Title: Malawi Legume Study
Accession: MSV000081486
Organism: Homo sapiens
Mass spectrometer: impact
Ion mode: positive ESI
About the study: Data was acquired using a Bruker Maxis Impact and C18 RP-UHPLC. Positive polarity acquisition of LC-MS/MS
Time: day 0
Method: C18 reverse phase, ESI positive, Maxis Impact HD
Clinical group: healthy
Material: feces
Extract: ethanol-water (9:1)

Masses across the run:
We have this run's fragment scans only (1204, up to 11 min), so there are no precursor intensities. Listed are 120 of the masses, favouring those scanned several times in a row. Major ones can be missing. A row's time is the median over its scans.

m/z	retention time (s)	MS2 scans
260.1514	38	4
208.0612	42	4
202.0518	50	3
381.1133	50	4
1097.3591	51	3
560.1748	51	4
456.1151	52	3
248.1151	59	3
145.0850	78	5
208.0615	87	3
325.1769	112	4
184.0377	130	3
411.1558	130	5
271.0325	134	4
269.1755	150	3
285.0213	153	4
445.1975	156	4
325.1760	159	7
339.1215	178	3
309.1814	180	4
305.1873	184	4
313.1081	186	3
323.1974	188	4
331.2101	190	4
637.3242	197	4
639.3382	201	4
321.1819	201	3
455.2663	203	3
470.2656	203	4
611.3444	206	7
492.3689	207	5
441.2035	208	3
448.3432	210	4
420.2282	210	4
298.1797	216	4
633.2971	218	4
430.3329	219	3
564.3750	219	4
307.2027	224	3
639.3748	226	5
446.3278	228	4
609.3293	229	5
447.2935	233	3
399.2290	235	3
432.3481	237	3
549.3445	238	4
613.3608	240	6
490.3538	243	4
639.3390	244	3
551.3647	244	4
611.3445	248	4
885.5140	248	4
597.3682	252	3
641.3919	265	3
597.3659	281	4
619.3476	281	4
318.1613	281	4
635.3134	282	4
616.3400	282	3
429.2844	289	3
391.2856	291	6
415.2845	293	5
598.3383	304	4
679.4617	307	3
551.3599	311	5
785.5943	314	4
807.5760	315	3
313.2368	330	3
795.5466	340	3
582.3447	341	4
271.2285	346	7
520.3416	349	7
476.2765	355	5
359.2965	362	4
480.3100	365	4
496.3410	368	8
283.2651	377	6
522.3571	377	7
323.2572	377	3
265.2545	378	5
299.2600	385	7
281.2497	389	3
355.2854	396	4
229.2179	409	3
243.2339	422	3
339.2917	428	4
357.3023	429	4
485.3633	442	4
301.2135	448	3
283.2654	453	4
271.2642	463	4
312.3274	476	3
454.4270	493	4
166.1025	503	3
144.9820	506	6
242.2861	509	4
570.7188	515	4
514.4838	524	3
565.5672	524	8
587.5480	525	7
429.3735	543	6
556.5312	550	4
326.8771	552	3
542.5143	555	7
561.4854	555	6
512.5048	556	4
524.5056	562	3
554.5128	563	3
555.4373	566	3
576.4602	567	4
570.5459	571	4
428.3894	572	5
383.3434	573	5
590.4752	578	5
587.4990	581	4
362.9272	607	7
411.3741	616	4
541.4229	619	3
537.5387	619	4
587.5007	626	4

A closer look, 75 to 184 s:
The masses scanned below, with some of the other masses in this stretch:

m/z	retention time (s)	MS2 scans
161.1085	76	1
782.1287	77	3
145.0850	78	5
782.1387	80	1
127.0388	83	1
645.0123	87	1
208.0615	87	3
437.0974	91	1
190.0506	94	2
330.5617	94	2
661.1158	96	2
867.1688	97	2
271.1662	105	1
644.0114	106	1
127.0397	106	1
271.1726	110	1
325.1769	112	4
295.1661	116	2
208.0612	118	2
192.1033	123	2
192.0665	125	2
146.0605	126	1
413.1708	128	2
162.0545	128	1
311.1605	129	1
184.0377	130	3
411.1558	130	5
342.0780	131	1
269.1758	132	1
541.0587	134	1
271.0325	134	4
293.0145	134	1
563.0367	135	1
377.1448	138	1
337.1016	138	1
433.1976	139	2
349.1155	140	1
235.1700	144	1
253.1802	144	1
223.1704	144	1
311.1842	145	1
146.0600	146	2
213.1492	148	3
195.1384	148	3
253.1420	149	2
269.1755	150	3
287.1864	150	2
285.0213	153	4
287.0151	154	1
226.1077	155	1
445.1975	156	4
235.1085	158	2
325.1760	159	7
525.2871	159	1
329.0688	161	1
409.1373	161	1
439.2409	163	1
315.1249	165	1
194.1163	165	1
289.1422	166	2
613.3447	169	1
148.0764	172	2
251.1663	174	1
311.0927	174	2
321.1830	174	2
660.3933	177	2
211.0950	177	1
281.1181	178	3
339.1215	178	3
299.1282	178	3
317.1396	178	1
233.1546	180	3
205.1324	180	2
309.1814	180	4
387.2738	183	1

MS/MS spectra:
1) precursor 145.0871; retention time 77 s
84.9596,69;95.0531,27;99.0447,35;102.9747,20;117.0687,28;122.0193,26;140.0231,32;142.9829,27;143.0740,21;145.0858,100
Best ion formula, uncertain: C7H13O3+. A better scan would help confirm this.

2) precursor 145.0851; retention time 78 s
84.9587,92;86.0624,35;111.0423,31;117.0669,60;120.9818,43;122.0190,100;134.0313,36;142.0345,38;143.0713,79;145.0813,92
Best ion formula, uncertain: C7H13O3+. A better scan would help confirm this.

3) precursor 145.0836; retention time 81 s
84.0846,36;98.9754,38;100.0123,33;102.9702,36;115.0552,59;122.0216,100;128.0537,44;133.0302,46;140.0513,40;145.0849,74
No confident match or formula.

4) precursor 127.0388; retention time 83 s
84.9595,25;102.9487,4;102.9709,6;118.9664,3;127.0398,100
Best ion formula, uncertain: C6H7O3+.

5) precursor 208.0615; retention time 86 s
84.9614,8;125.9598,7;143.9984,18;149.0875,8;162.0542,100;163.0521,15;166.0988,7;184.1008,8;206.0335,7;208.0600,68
Composition C10H10NO4+; not identified further. A better scan would help confirm this.
Peak assignments: m/z 208.0600 precursor; m/z 162.0542 C9H8NO2+ (CH2O2 lost)

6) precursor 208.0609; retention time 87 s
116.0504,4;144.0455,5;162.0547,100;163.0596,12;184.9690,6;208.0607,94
C10H10NO4+; most likely C10H9NO4 as [M+H]+. No structure assigned.
Peak assignments: m/z 208.0607 precursor; m/z 162.0547 C9H8NO2+ (CH2O2 lost); m/z 144.0455 C9H6NO+ (CH2O2 + H2O lost); m/z 116.0504 C8H6N+ (C2H4O4 lost)

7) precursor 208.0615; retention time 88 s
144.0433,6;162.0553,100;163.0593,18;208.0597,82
C10H10NO4+; most likely C10H9NO4 as [M+H]+. No structure assigned.
Peak assignments: m/z 208.0597 precursor; m/z 162.0553 C9H8NO2+ (CH2O2 lost); m/z 144.0433 C9H6NO+ (CH2O2 + H2O lost)

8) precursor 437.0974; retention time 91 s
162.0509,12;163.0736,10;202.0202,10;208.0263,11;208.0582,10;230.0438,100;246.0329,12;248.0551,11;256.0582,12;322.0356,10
Comes out with scan 6, and the two masses fit one molecule, C10H9NO4, as [M+H]+ there and [2M+Na]+ here. That would make the ion C20H18N2NaO8+.
Peak assignments: m/z 256.0582 C12H11NNaO4+; m/z 208.0582 C8H11NNaO4+; m/z 163.0736 C8H12NaO2+

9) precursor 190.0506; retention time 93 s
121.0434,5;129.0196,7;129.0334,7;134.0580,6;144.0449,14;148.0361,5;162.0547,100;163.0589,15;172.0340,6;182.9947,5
C10H8NO3+; most likely C10H7NO3 as [M+H]+. No structure assigned. A better scan would help confirm this.
Candidates for C10H7NO3 [M+H]+, with the chance of each: Kynurenic acid, O=C(O)c1cc(=O)c2ccccc2[nH]1 (12%); something else (88%)
Peak assignments: m/z 162.0547 C9H8NO2+ (CO lost); m/z 144.0449 C9H6NO+ (CH2O2 lost); m/z 129.0334 C9H5O+ (CH3NO2 lost)

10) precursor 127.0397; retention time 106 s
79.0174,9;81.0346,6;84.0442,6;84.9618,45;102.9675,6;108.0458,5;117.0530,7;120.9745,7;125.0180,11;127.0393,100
Best ion formula, uncertain: C6H7O3+.

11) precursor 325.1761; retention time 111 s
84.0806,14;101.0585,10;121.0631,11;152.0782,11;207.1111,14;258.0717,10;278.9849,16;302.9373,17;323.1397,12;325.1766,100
Best ion formula, uncertain: C16H25N2O5+. The call may need more than this one scan.

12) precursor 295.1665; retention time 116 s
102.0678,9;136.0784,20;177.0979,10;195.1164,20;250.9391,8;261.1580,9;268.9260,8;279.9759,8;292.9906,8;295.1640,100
Composition C15H23N2O4+; not identified further. A better scan would help confirm this.

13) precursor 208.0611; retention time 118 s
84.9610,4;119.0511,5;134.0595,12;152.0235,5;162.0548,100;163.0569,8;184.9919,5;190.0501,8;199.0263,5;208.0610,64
C10H10NO4+; most likely C10H9NO4 as [M+H]+. No structure assigned. Likely class: Indoles and derivatives. A better scan would help confirm this.
Candidates for C10H9NO4 [M+H]+, with the chance of each: 2-(7-hydroxy-2-oxo-1,3-dihydroindol-3-yl)acetic acid, O=C(O)CC1C(=O)Nc2c(O)cccc21 (12%); 2-(6-hydroxy-2-oxo-1,3-dihydroindol-3-yl)acetic acid, O=C(O)CC1C(=O)Nc2cc(O)ccc21 (4%); 2-(5-hydroxy-2-oxo-1,3-dihydroindol-3-yl)acetic acid, O=C(O)CC1C(=O)Nc2ccc(O)cc21 (in silico) (3%); something else (81%)
Peak assignments: m/z 208.0610 precursor; m/z 190.0501 C10H8NO3+ (H2O lost); m/z 162.0548 C9H8NO2+ (CH2O2 lost); m/z 134.0595 C8H8NO+ (C2H2O3 lost)

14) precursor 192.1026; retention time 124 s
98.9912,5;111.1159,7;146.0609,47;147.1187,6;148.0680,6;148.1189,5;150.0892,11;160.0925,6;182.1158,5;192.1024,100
Best ion formula, uncertain: C11H14NO2+.

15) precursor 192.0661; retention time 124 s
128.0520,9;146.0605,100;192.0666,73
C10H10NO3+; most likely C10H9NO3 as [M+H]+. No structure assigned. A better scan would help confirm this.
Candidates for C10H9NO3 [M+H]+, with the chance of each: 5-hydroxyindole-3-acetic acid, O=C(O)Cc1c[nH]c2ccc(O)cc12 (46%); (2-oxo-2,3-dihydro-1H-indol-3-yl)acetic acid, O=C(O)CC1C(O)=Nc2ccccc21 (4%); something else (50%)
Peak assignments: m/z 192.0666 precursor; m/z 146.0605 C9H8NO+ (CH2O2 lost)

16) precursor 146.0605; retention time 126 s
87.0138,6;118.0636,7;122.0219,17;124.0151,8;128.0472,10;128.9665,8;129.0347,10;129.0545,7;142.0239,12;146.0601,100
Composition C9H8NO+; not identified further.

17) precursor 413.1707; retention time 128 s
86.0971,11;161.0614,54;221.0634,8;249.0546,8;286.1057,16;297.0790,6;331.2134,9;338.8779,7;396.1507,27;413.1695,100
Best ion formula, uncertain: C22H25N2O6+.

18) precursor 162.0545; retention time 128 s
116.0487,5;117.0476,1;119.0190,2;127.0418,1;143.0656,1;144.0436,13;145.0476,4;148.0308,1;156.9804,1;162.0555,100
C9H8NO2+; most likely C9H7NO2 as [M+H]+. No structure assigned. A better scan would help confirm this.
Candidates for C9H7NO2 [M+H]+, with the chance of each: 2,8-Quinolinediol, O=c1ccc2cccc(O)c2[nH]1 (16%); 1,5-isoquinolinediol, O=c1[nH]ccc2c(O)cccc12 (4%); quinoline-2,6-diol, Oc1ccc2nc(O)ccc2c1 (3%); something else (77%)
Peak assignments: m/z 162.0555 precursor; m/z 144.0436 C9H6NO+ (H2O lost); m/z 116.0487 C8H6N+ (CH2O2 lost)

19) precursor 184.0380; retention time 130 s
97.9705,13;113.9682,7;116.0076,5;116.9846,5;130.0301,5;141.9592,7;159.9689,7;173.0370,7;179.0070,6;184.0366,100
Appears at about the same time as scan 18, and the two masses fit one molecule, C9H7NO2, as [M+H]+ there and [M+Na]+ here. So this ion is probably C9H7NNaO2+.

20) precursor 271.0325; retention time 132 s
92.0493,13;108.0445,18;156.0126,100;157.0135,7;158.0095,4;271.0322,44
[M+H]+ of sulfamethizole (C9H10N4O2S2); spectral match. Cc1nnc(NS(=O)(=O)c2ccc(N)cc2)s1.
Peak assignments: m/z 271.0322 precursor; m/z 158.0095 C6H8NS2+; m/z 156.0126 C6H6NO2S+; m/z 108.0445 C6H6NO+; m/z 92.0493 C6H6N+

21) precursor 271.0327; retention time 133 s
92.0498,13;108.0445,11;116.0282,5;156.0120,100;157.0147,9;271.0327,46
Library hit: sulfamethizole; C9H10N4O2S2; [M+H]+; Cc1nnc(NS(=O)(=O)c2ccc(N)cc2)s1.
Peak assignments: m/z 271.0327 precursor; m/z 156.0120 C6H6NO2S+; m/z 116.0282 C3H6N3S+; m/z 108.0445 C6H6NO+; m/z 92.0498 C6H6N+

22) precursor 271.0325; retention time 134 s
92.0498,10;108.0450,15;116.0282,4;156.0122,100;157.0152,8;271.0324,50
C9H10N4O2S2, seen as [M+H]+. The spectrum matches sulfamethizole, Cc1nnc(NS(=O)(=O)c2ccc(N)cc2)s1 (MSI level 2). Compound class: Benzene and substituted derivatives.
Peak assignments: m/z 271.0324 precursor; m/z 156.0122 C6H6NO2S+; m/z 116.0282 C3H6N3S+; m/z 108.0450 C6H6NO+; m/z 92.0498 C6H6N+

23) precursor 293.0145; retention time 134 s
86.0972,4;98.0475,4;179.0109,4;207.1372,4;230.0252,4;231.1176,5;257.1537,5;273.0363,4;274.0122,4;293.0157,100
Elutes with scan 20, and the two masses fit one molecule, C9H10N4O2S2, as [M+H]+ there and [M+Na]+ here. That would make the ion C9H10N4NaO2S2+.

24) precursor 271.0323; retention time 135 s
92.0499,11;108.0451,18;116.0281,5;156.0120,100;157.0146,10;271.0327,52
Level 2: sulfamethizole | C9H10N4O2S2 | [M+H]+ | Cc1nnc(NS(=O)(=O)c2ccc(N)cc2)s1. Belongs to Benzene and substituted derivatives.
Peak assignments: m/z 271.0327 precursor; m/z 156.0120 C6H6NO2S+; m/z 116.0281 C3H6N3S+; m/z 108.0451 C6H6NO+; m/z 92.0499 C6H6N+

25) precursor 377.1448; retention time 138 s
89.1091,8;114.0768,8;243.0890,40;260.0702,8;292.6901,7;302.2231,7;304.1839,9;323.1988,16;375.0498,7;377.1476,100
Composition C17H21N4O6+; not identified further. A better scan would help confirm this.

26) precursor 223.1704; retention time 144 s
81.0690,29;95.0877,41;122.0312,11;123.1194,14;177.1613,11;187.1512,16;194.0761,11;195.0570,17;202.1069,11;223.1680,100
No annotation.

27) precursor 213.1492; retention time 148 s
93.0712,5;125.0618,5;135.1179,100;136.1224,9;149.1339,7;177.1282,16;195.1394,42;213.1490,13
C12H21O3+; most likely C12H20O3 as [M+H]+. No structure assigned.
Candidates for C12H20O3 [M+H]+, with the chance of each: cucurbic acid, CCC=CCC1C(O)CCC1CC(=O)O (49%); CCC=CCC1CCC(O)C1CC(=O)O (4%); CCCCCC12OC(=O)CC1CCC2O (3%); something else (44%)
Peak assignments: m/z 213.1490 precursor; m/z 195.1394 C12H19O2+ (H2O lost); m/z 177.1282 C12H17O+ (2 H2O lost); m/z 135.1179 C10H15+ (C2H6O3 lost); m/z 93.0712 C7H9+

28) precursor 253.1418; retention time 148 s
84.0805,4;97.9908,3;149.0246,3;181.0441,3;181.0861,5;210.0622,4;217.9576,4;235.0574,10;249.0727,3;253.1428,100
Small ions: 84.0805 C5H10N+. Possible markers: 84.0805 (lysine or pipecolate immonium).

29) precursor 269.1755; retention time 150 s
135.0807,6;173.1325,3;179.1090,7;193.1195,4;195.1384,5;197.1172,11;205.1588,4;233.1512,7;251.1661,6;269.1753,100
Composition C15H25O4+; not identified further.
Candidates for C15H24O4 [M+H]+, with the chance of each: CC1CCC2C(C)COC3OC4(C)CCC1C32OO4 (5%); CC1CCC2C(C)(C)OC3OC4(C)CCC1C32OO4 (4%); Deoxydihydro-artemisinin, CC1CCC2C(C)C(O)OC3OC4(C)CCC1C32O4 (3%); something else (88%)
Peak assignments: m/z 269.1753 precursor; m/z 251.1661 C15H23O3+ (H2O lost); m/z 205.1588 C14H21O+ (CH2O2 + H2O lost); m/z 197.1172 C11H17O3+ (C4H8O lost); m/z 195.1384 C12H19O2+ (C3H6O2 lost); m/z 173.1325 C13H17+; m/z 135.0807 C9H11O+

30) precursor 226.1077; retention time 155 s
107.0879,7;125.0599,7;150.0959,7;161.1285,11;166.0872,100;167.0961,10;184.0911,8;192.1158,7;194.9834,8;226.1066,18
C11H16NO4+; most likely C11H15NO4 as [M+H]+. No structure assigned.
Peak assignments: m/z 226.1066 precursor; m/z 166.0872 C9H12NO2+ (C2H4O2 lost); m/z 125.0599 C7H9O2+

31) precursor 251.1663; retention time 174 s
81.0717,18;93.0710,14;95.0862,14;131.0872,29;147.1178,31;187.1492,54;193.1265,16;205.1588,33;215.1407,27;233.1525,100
Composition C15H23O3+; not identified further.
Candidates for C15H22O3 [M+H]+, with the chance of each: Hydroxyvalerenic Acid, CC(=CC1CCC(C)C2C1=C(C)CC2O)C(=O)O (10%); something else (90%)
Peak assignments: m/z 233.1525 C15H21O2+ (H2O lost); m/z 205.1588 C14H21O+ (CH2O2 lost); m/z 187.1492 C14H19+ (CH2O2 + H2O lost); m/z 147.1178 C11H15+; m/z 95.0862 C7H11+; m/z 93.0710 C7H9+

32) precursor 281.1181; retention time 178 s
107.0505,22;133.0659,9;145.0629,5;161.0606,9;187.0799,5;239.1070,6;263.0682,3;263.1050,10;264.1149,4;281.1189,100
Composition C18H17O3+; not identified further.
Peak assignments: m/z 281.1189 precursor; m/z 263.1050 C18H15O2+ (H2O lost); m/z 239.1070 C16H15O2+ (C2H2O lost); m/z 161.0606 C10H9O2+; m/z 133.0659 C9H9O+; m/z 107.0505 C7H7O+

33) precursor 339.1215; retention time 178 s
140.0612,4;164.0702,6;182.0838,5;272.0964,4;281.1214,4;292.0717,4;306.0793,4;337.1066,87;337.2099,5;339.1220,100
Composition C18H20NaO5+; not identified further. Another ion of the same compound would help confirm this.

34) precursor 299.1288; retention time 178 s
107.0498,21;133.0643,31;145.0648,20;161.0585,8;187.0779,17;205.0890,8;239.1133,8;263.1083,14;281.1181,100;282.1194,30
Tentatively Enterolactone, O=C1OCC(Cc2cccc(O)c2)C1Cc1cccc(O)c1 (C18H18O4, [M+H]+).
Candidates for C18H18O4 [M+H]+, with the chance of each: Enterolactone, O=C1OCC(Cc2cccc(O)c2)C1Cc1cccc(O)c1 (56%); O=C(O)CCc1ccc2c(c1)CCC(c1ccc(O)cc1)O2 (in silico) (3%); something else (41%)
Peak assignments: m/z 281.1181 C18H17O3+ (H2O lost); m/z 263.1083 C18H15O2+ (2 H2O lost); m/z 161.0585 C10H9O2+; m/z 145.0648 C10H9O+; m/z 133.0643 C9H9O+; m/z 107.0498 C7H7O+

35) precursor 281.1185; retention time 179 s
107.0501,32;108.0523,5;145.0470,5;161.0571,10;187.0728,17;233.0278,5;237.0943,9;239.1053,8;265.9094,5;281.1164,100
Elutes with scan 34, and together they fit one molecule, C18H18O4, as [M+H]+ there and [M+H-H2O]+ here. That would make the ion C18H17O3+.

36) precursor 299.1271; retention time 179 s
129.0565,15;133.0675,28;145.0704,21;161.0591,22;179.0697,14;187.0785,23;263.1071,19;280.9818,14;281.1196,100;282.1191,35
Composition C18H19O4+; not identified further. Much of the strong signal is not assigned to this ion.

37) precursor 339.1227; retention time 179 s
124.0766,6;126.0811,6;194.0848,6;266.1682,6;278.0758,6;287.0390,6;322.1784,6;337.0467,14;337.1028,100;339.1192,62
Composition C18H20NaO5+; not identified further. Another ion of the same compound would help confirm this.

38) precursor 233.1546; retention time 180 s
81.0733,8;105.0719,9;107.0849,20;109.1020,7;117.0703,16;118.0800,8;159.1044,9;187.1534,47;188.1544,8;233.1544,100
Best ion formula, uncertain: C15H21O2+.

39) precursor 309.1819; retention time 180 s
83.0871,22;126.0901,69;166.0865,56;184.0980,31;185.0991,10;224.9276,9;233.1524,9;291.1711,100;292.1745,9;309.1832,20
Best ion formula, uncertain: C16H25N2O4+.
Peak assignments: m/z 309.1832 precursor; m/z 291.1711 C16H23N2O3+ (H2O lost); m/z 233.1524 C15H21O2+ (CH4N2O2 lost); m/z 184.0980 C9H14NO3+; m/z 166.0865 C9H12NO2+; m/z 126.0901 C7H12NO+

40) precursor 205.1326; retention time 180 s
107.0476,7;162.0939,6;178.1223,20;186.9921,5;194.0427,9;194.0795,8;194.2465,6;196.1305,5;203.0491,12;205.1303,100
Best ion formula, uncertain: C10H18N2NaO+. A better scan would help confirm this.

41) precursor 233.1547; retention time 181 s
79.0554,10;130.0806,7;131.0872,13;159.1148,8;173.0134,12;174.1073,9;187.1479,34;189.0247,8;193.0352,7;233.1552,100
C15H21O2+; most likely C15H20O2 as [M+H]+. No structure assigned.

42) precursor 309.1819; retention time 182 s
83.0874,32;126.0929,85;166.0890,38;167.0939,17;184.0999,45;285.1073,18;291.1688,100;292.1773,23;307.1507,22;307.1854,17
C16H25N2O4+; most likely C16H24N2O4 as [M+H]+. No structure assigned. Much of the strong signal is not assigned to this ion.

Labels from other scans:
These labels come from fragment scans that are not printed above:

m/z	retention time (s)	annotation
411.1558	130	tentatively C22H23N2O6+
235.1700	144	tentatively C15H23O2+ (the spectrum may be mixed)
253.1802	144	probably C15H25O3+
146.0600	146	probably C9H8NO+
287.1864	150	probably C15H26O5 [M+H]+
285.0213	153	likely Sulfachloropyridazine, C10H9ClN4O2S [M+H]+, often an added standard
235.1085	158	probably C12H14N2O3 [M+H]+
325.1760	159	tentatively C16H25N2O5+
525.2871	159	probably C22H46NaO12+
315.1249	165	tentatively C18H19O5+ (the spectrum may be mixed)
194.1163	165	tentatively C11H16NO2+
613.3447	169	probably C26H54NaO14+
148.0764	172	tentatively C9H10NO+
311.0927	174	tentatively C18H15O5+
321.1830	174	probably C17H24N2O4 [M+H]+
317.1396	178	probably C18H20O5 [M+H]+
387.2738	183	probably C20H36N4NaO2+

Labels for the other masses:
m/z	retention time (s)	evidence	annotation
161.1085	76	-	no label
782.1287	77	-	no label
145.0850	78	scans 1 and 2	tentatively C7H13O3+
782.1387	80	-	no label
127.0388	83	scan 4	tentatively C6H7O3+
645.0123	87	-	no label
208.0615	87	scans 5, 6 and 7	probably C10H9NO4 [M+H]+
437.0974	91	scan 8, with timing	probably [2M+Na]+ of the molecule that gives 208.0615 (C10H9NO4)
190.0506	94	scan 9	probably C10H7NO3 [M+H]+
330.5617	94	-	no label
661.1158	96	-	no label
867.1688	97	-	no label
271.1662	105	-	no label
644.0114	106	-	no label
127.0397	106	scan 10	tentatively C6H7O3+
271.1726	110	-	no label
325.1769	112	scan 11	tentatively C16H25N2O5+
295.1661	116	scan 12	probably C15H23N2O4+
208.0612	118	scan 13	probably C10H9NO4 [M+H]+
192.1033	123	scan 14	tentatively C11H14NO2+
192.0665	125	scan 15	probably C10H9NO3 [M+H]+
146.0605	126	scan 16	probably C9H8NO+
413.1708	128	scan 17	tentatively C22H25N2O6+
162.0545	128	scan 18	probably C9H7NO2 [M+H]+
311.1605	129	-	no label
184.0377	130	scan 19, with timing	probably [M+Na]+ of the molecule that gives 162.0545 (C9H7NO2)
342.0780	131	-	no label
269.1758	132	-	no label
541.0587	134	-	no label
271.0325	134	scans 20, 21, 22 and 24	putatively sulfamethizole, C9H10N4O2S2 [M+H]+, often an added standard
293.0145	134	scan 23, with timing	probably [M+Na]+ of the molecule that gives 271.0325 (putatively sulfamethizole), often an added standard
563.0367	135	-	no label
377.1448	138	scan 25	probably C17H21N4O6+
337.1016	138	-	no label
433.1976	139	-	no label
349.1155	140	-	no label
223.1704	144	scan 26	no label
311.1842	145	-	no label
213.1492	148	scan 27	probably C12H20O3 [M+H]+
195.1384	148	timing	probably [M+H-H2O]+ of the molecule that gives 213.1492 (C12H20O3)
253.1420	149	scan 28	no label
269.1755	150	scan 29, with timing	probably [M+H-H2O]+ of the molecule that gives 287.1864 (C15H26O5)
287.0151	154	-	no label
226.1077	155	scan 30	probably C11H15NO4 [M+H]+
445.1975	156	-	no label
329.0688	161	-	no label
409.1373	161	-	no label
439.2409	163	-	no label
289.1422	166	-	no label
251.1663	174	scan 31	C15H23O3+
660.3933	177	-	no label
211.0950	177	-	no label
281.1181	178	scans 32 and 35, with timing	probably [M+H-H2O]+ of the molecule that gives 299.1282 (tentatively Enterolactone)
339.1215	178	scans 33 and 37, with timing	probably [M+Na]+ of the molecule that gives 317.1396 (C18H20O5)
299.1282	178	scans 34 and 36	tentatively Enterolactone, C18H18O4 [M+H]+
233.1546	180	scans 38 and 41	probably C15H20O2 [M+H]+
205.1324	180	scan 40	tentatively C10H18N2NaO+
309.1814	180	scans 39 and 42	probably C16H24N2O4 [M+H]+ (the spectrum may be mixed)

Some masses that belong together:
- At 87 s, 2 masses probably come from one molecule, C10H9NO4: 208.0615 [M+H]+ and 437.0974 [2M+Na]+.
- At 128 s, 2 masses probably come from one molecule, C9H7NO2: 162.0545 [M+H]+ and 184.0377 [M+Na]+.
- At 134 s, 2 masses probably come from one molecule, putatively sulfamethizole (C9H10N4O2S2), often an added standard: 271.0325 [M+H]+ and 293.0145 [M+Na]+.
- At 148 s, 2 masses probably come from one molecule, C12H20O3: 213.1492 [M+H]+ and 195.1384 [M+H-H2O]+.
- At 150 s, 2 masses probably come from one molecule, C15H26O5: 287.1864 [M+H]+ and 269.1755 [M+H-H2O]+.
- At 178 s, 2 masses probably come from one molecule, tentatively Enterolactone (C18H18O4): 299.1282 [M+H]+ and 281.1181 [M+H-H2O]+.
- At 178 s, 2 masses probably come from one molecule, C18H20O5: 317.1396 [M+H]+ and 339.1215 [M+Na]+.